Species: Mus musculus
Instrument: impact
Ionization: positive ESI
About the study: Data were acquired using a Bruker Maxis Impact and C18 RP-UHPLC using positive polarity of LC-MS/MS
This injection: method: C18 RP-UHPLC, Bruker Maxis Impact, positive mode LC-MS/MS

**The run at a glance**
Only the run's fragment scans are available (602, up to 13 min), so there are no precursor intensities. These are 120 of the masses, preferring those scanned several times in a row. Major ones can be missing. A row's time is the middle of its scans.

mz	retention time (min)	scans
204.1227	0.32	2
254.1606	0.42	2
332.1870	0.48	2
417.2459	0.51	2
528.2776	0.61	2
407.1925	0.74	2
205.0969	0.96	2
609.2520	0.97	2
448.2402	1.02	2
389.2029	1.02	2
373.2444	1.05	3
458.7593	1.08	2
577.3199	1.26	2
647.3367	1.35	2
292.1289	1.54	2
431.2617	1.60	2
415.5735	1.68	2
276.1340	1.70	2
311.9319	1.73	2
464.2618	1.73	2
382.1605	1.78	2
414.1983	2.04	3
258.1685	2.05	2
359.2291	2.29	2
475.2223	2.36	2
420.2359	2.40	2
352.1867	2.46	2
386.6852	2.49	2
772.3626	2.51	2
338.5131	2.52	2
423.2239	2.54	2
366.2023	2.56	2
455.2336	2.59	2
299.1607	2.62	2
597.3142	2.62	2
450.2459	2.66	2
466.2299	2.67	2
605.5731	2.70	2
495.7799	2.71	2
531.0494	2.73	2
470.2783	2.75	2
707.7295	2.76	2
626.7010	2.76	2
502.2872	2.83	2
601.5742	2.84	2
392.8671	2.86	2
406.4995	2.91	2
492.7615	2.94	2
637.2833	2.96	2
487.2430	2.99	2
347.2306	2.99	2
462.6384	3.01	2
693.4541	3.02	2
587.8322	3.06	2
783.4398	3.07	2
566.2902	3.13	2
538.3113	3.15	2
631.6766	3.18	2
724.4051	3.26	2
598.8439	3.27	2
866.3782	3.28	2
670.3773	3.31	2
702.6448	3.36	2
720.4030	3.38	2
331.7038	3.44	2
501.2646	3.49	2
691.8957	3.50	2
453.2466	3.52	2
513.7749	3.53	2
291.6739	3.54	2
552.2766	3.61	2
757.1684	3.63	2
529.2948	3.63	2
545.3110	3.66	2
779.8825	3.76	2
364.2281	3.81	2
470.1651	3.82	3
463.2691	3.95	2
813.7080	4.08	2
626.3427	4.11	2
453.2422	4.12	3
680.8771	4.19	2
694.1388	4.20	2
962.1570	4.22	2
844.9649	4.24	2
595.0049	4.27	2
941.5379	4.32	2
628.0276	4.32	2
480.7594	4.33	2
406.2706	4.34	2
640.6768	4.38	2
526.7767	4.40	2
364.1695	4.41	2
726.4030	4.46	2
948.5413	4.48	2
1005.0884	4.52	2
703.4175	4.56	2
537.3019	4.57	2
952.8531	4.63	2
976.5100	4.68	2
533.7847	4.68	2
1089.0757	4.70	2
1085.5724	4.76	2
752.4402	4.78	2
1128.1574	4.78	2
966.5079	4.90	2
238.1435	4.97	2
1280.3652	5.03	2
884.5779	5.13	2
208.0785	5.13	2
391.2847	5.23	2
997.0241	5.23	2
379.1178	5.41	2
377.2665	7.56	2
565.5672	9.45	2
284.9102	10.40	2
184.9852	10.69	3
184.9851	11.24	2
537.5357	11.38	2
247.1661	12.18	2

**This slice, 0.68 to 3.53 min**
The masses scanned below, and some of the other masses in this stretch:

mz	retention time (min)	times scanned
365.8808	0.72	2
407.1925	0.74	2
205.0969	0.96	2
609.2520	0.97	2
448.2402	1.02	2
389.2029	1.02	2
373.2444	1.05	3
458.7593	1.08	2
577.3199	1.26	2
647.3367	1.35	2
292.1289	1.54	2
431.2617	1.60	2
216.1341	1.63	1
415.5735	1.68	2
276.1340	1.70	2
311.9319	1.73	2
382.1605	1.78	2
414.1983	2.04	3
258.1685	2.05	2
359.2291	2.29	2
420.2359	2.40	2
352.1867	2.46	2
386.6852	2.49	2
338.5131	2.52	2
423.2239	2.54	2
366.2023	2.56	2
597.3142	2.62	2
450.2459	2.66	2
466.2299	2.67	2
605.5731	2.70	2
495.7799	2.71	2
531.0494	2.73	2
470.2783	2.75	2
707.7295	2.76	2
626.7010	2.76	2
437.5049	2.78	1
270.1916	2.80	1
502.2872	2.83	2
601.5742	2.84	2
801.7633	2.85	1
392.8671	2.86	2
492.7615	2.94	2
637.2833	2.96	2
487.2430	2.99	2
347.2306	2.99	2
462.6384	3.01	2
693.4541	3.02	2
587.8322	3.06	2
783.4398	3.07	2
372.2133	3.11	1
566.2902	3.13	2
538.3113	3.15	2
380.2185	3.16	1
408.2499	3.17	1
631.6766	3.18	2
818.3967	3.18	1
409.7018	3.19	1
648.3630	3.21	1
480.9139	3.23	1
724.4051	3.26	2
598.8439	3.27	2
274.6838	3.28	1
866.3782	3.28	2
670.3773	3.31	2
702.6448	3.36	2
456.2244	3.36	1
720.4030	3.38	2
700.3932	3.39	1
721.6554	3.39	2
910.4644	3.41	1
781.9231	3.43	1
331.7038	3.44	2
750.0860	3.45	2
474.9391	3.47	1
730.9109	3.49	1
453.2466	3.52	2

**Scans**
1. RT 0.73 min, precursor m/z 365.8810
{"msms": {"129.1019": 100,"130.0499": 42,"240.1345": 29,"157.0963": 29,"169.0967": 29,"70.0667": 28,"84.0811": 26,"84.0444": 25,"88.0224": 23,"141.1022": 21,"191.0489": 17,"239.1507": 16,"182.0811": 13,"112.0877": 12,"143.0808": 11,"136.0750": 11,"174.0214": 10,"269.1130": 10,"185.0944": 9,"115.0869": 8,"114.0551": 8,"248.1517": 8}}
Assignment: Small ions: 143.0808 C6H11N2O2+, 141.1022 C7H13N2O+, 130.0499 C5H8NO3+, 84.0811 C5H10N+, 84.0444 C4H6NO+. Commonly read as 84.0811 (lysine or pipecolate immonium), 84.0444 (glutamate or glutamine fragment), though other structures fit. Formula: undetermined. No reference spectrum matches.

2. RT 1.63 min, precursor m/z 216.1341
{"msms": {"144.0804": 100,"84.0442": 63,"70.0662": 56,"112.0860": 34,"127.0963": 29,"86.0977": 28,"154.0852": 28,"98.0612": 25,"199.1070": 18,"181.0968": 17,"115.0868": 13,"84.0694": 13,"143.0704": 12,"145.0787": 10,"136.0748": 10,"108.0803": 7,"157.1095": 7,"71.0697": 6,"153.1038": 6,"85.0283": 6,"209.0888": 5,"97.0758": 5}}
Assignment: Neutral losses: NH3 to 199.1070, H2O + NH3 to 181.0968. C9H18N3O3+; most likely C9H17N3O3 as [M+H]+. No structure assigned.

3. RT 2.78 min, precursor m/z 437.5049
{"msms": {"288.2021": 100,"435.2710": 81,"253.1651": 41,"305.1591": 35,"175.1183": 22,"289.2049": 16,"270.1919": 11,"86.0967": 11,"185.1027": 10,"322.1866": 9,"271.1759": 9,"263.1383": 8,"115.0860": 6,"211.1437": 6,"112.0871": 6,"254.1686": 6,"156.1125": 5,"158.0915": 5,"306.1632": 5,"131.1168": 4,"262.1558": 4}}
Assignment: Small ions: 156.1125 C7H14N3O+, 115.0860 C5H11N2O+, 86.0967 C5H12N+. Formula: undetermined. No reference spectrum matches.

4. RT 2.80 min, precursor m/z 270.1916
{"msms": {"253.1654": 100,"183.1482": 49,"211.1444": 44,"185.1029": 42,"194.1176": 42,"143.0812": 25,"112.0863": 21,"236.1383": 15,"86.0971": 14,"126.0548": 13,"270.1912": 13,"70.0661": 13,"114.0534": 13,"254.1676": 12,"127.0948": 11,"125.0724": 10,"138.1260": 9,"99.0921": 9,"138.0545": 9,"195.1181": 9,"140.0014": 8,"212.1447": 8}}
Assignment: Neutral losses: NH3 to 253.1654. Best ion formula, uncertain: C12H24N5O2+.

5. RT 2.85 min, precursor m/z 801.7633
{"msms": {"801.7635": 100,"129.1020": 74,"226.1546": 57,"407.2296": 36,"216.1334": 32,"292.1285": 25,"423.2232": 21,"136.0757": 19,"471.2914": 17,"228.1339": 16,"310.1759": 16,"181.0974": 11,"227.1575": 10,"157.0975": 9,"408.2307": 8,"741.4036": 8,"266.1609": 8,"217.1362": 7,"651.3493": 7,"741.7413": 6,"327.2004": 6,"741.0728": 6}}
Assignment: Small ions: 136.0757 C8H10NO+. Commonly read as 136.0757 (tyrosine immonium), though other structures fit. Formula: undetermined. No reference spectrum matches.

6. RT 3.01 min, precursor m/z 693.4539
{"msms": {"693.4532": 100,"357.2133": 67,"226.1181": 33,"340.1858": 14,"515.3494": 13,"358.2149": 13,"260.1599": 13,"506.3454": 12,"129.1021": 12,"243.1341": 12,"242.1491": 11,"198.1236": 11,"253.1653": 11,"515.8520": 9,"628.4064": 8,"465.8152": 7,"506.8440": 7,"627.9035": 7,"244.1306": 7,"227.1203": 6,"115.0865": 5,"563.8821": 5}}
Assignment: Small ions: 115.0865 C5H11N2O+. Formula: undetermined. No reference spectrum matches.

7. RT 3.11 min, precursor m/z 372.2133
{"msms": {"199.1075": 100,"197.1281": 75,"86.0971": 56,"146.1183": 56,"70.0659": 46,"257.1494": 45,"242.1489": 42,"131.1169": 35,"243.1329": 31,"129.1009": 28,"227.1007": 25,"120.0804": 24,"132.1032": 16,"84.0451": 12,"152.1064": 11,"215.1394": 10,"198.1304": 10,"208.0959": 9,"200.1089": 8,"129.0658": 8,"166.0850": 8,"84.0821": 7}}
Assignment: C17H30N3O6+; most likely C17H29N3O6 as [M+H]+. No structure assigned. Likely class: Carboxylic acids and derivatives.
Possible structures for C17H29N3O6 [M+H]+ (probability): CCC(C)C(NC(=O)C(CCC(=O)O)NC(=O)C1CCCN1)C(=O)OC (in silico), p=7% | COC(=O)C(CC(C)C)NC(=O)C(CCC(=O)O)NC(=O)C1CCCN1 (in silico), p=7% | other, p=86%

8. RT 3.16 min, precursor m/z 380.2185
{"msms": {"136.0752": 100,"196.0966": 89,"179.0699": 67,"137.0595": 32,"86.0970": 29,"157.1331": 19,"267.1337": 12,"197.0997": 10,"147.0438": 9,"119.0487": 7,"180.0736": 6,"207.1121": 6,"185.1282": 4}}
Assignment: C19H30N3O5+; most likely C19H29N3O5 as [M+H]+. No structure assigned. Likely class: Polypeptides.

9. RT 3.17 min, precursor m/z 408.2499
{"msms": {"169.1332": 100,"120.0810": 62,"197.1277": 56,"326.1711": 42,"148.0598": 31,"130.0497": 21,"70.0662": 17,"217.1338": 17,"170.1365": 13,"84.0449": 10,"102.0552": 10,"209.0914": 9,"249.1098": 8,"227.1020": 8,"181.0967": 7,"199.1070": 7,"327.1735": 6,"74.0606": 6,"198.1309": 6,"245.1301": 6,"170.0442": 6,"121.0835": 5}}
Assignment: [M+H]+ of C21H33N3O5; a weak lead is Ile-Ile-Tyr, CCC(C)C(N)C(=O)NC(C(=O)NC(Cc1ccc(O)cc1)C(=O)O)C(C)CC or something close to it. A better scan would help confirm this.
Possible structures for C21H33N3O5 [M+H]+ (probability): Ile-Ile-Tyr, CCC(C)C(N)C(=O)NC(C(=O)NC(Cc1ccc(O)cc1)C(=O)O)C(C)CC, p=11% | Ile-Leu-Tyr, CCC(C)C(N)C(=O)NC(CC(C)C)C(=O)NC(Cc1ccc(O)cc1)C(=O)O, p=7% | Leu-Leu-Tyr, CC(C)CC(N)C(=O)NC(CC(C)C)C(=O)NC(Cc1ccc(O)cc1)C(=O)O, p=5% | Leu-Ile-Tyr, CCC(C)C(NC(=O)C(N)CC(C)C)C(=O)NC(Cc1ccc(O)cc1)C(=O)O, p=5% | other, p=72%

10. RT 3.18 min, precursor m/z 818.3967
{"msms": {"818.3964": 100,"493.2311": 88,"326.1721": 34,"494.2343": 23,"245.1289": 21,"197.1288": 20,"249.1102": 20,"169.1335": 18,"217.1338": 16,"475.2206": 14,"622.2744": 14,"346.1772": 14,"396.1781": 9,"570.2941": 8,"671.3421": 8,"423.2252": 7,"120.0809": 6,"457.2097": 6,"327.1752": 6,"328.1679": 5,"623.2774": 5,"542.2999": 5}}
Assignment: C38H56N7O13+; most likely C38H55N7O13 as [M+H]+. No structure assigned.
Possible structures for C38H55N7O13 [M+H]+ (probability): CC(C)C(NC(=O)C1CCCN1)C(=O)NC(CCC(=O)O)C(=O)N1CCCC1C(=O)NC(Cc1ccccc1)C(=O)NC(C(=O)NC(CCC(=O)O)C(=O)O)C(C)O (in silico), p=18% | other, p=82%

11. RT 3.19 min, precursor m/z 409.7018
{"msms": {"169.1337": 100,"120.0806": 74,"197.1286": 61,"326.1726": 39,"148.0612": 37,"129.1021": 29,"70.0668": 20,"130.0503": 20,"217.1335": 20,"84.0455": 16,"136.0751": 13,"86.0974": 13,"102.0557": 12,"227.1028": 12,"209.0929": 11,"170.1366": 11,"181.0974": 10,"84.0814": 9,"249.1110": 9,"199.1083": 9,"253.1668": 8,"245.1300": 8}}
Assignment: Small ions: 169.1337 C9H17N2O+, 130.0503 C5H8NO3+, 84.0814 C5H10N+. Formula: undetermined. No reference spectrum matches.

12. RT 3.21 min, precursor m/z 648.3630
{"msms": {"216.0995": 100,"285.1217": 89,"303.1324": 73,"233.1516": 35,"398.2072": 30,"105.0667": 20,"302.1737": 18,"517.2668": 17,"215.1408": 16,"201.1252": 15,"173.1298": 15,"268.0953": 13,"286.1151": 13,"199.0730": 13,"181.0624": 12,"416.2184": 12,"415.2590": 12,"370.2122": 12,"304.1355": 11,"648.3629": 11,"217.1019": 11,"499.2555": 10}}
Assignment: Ranked ion formulas (unconfirmed): C33H56NNaO8P+, score 0.13. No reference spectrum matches.

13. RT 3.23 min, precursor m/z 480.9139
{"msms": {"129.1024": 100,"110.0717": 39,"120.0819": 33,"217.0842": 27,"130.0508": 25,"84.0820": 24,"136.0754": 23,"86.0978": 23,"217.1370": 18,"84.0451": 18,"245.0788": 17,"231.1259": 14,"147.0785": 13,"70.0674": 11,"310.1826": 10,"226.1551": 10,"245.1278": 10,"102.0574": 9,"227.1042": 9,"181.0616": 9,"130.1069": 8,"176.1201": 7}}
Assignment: Small ions: 84.0451 C4H6NO+. Commonly read as 84.0451 (glutamate or glutamine fragment), though other structures fit. Formula: undetermined. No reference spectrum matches.

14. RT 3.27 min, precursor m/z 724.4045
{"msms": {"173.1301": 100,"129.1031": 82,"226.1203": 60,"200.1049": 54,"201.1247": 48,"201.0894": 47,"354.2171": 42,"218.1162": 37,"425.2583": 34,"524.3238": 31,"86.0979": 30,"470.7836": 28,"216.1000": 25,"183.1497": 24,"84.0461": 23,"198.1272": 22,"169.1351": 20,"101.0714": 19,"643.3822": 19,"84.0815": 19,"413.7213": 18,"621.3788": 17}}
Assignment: Small ions: 101.0714 C4H9N2O+, 84.0815 C5H10N+. Commonly read as 84.0815 (lysine or pipecolate immonium), though other structures fit. Formula: undetermined. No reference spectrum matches.

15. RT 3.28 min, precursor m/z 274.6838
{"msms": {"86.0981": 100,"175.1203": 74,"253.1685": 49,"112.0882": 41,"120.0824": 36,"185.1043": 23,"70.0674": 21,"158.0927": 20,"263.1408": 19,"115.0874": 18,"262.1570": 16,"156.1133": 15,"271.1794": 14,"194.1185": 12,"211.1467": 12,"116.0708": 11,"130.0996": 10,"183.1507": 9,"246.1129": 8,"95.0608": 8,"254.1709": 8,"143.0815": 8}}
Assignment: Formula: undetermined. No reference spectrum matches.

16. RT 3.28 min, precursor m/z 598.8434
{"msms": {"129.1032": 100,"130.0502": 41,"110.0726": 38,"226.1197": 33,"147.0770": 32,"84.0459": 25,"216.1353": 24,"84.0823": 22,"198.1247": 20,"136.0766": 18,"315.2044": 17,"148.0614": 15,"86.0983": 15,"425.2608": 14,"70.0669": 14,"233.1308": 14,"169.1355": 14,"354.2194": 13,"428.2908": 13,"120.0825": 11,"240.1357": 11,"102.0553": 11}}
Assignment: Small ions: 130.0502 C5H8NO3+, 102.0553 C4H8NO2+. Formula: undetermined. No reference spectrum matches.

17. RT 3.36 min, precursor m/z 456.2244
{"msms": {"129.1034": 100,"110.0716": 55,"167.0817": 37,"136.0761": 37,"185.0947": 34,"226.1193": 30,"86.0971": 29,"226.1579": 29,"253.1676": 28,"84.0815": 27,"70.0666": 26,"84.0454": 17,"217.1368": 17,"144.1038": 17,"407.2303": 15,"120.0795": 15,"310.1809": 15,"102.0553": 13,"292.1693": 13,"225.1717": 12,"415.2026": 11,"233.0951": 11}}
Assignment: Small ions: 136.0761 C8H10NO+, 102.0553 C4H8NO2+, 86.0971 C5H12N+, 84.0815 C5H10N+. Commonly read as 136.0761 (tyrosine immonium), 86.0971 (leucine or isoleucine immonium), 84.0815 (lysine or pipecolate immonium), though other structures fit. Formula: undetermined. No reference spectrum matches.

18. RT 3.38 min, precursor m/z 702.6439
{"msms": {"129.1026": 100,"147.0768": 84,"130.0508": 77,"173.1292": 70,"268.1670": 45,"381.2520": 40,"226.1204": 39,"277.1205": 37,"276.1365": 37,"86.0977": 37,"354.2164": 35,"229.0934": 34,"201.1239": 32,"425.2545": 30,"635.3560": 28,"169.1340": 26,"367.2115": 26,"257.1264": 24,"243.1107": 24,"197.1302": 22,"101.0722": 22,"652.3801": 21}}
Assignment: Small ions: 169.1340 C9H17N2O+. Formula: undetermined. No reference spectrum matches.

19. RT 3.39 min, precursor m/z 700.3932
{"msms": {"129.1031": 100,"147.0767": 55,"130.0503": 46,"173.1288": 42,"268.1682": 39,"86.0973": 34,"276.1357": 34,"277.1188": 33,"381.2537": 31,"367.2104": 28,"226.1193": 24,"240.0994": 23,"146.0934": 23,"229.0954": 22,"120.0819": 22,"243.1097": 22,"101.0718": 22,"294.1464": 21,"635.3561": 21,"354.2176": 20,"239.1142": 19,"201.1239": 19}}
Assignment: Small ions: 130.0503 C5H8NO3+. Formula: undetermined. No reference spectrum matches.

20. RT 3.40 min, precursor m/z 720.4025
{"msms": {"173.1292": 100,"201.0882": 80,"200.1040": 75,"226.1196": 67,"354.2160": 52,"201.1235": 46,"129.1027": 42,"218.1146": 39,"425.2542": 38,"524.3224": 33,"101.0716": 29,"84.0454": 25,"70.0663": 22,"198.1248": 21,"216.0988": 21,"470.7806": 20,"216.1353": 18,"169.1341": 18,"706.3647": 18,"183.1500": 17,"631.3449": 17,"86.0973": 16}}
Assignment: Small ions: 169.1341 C9H17N2O+, 101.0716 C4H9N2O+. Formula: undetermined. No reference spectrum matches.

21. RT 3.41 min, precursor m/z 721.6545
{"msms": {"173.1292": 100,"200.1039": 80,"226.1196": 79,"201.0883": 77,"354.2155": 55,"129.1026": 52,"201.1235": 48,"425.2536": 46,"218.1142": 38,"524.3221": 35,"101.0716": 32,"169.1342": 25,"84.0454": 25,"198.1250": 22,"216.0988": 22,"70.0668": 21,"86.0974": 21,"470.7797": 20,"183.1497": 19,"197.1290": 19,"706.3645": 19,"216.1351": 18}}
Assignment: Small ions: 101.0716 C4H9N2O+. Formula: undetermined. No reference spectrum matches.

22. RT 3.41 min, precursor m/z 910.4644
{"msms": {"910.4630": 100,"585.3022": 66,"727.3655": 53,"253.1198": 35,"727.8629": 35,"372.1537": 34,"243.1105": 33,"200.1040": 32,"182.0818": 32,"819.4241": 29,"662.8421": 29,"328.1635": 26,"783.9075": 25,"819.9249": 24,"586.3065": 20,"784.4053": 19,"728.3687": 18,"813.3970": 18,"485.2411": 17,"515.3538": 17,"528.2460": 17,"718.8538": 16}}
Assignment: Best ion formula, uncertain: C44H64N9O12+. This ion alone may not settle the call.

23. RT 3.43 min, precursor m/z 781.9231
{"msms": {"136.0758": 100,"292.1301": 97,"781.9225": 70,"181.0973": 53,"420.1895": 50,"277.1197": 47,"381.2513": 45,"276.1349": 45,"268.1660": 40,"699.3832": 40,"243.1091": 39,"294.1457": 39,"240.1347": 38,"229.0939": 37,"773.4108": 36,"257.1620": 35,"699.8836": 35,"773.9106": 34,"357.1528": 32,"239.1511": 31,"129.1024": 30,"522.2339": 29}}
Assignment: Small ions: 136.0758 C8H10NO+. Commonly read as 136.0758 (tyrosine immonium), though other structures fit. Formula: undetermined. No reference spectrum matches.

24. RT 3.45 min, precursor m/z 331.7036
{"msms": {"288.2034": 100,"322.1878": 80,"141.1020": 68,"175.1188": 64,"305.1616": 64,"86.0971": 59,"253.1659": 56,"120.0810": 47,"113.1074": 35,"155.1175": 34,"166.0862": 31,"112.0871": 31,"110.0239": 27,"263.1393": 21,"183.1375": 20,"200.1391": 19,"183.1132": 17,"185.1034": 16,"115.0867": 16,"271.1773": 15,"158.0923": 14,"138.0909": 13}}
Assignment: Small ions: 115.0867 C5H11N2O+, 113.1074 C6H13N2+, 110.0239 C5H4NO2+, 86.0971 C5H12N+. Commonly read as 86.0971 (leucine or isoleucine immonium), though other structures fit. Formula: undetermined. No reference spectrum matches.

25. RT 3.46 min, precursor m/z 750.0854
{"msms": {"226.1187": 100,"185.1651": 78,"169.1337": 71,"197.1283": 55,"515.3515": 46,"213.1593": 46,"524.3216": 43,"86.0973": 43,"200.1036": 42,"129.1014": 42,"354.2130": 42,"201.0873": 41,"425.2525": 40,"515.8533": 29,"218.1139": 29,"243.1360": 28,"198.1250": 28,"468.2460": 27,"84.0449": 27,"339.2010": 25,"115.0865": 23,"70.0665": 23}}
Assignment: Small ions: 169.1337 C9H17N2O+, 115.0865 C5H11N2O+, 84.0449 C4H6NO+. Commonly read as 84.0449 (glutamate or glutamine fragment), though other structures fit. Formula: undetermined. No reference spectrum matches.

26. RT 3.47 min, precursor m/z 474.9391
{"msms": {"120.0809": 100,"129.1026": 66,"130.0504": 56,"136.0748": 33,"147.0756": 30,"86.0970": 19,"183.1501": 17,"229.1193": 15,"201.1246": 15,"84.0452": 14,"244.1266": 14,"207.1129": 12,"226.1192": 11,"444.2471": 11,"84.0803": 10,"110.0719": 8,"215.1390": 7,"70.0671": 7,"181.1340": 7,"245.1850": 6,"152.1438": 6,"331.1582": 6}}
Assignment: Small ions: 152.1438 C10H18N+, 147.0756 C5H11N2O3+, 130.0504 C5H8NO3+, 86.0970 C5H12N+, 84.0803 C5H10N+. Commonly read as 86.0970 (leucine or isoleucine immonium), though other structures fit. Formula: undetermined. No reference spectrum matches.

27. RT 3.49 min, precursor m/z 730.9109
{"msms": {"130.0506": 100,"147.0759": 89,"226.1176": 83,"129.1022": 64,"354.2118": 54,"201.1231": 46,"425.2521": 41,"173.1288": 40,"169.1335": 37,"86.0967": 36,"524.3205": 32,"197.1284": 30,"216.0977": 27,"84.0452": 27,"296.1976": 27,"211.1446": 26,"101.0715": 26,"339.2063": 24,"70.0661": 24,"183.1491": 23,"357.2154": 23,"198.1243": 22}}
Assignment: Small ions: 169.1335 C9H17N2O+, 147.0759 C5H11N2O3+, 101.0715 C4H9N2O+, 86.0967 C5H12N+, 84.0452 C4H6NO+. Commonly read as 86.0967 (leucine or isoleucine immonium), 84.0452 (glutamate or glutamine fragment), though other structures fit. Formula: undetermined. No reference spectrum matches.

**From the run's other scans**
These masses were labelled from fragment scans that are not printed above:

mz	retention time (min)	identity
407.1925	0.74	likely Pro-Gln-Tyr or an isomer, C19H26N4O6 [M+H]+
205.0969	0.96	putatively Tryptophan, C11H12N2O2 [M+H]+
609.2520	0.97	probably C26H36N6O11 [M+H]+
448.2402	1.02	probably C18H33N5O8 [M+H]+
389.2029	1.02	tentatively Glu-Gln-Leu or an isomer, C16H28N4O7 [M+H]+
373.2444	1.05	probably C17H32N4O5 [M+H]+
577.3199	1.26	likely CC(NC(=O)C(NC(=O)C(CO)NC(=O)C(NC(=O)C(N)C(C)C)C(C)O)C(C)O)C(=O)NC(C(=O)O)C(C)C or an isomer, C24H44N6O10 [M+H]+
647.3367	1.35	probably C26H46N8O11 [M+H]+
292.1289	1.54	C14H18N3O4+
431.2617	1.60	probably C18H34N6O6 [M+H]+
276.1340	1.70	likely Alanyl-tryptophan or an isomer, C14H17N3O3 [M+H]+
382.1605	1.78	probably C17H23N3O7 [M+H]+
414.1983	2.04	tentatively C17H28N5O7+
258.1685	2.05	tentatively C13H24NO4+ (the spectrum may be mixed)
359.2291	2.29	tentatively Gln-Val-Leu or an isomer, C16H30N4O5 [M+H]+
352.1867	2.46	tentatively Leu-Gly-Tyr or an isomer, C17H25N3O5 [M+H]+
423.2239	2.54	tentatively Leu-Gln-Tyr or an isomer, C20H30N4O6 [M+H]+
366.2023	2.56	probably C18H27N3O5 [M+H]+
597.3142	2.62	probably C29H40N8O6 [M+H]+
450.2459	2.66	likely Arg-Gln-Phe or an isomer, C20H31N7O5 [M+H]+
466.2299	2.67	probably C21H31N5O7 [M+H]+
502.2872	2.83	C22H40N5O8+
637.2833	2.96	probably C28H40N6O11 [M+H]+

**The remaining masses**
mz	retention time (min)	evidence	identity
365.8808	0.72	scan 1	unassigned
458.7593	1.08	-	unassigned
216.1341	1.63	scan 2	probably C9H17N3O3 [M+H]+
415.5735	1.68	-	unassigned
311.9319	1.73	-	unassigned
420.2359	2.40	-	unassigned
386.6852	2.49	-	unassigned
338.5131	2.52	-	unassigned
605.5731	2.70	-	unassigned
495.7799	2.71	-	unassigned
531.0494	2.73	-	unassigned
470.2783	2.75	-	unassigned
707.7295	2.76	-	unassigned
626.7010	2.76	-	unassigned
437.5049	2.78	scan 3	unassigned
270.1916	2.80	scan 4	tentatively C12H24N5O2+
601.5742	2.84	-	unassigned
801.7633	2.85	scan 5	unassigned
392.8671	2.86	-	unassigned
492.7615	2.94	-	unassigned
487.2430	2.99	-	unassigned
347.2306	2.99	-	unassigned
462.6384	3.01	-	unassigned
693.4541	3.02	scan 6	unassigned
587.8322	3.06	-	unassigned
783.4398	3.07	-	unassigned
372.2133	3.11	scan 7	probably C17H29N3O6 [M+H]+
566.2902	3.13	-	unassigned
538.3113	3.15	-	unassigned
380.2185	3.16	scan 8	probably C19H29N3O5 [M+H]+
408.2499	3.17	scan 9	tentatively Ile-Ile-Tyr or an isomer, C21H33N3O5 [M+H]+
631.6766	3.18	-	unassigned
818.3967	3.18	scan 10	probably C38H55N7O13 [M+H]+
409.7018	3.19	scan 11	unassigned
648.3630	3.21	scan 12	unassigned
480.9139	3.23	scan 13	unassigned
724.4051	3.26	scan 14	unassigned
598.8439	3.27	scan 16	unassigned
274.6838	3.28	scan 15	unassigned
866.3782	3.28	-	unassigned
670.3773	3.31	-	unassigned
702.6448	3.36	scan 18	unassigned
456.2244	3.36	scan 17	unassigned
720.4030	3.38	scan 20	unassigned
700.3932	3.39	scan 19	unassigned
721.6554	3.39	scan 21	unassigned
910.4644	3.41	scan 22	tentatively C44H64N9O12+
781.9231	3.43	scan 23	unassigned
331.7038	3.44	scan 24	unassigned
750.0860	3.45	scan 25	unassigned
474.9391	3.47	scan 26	unassigned
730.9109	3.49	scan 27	unassigned
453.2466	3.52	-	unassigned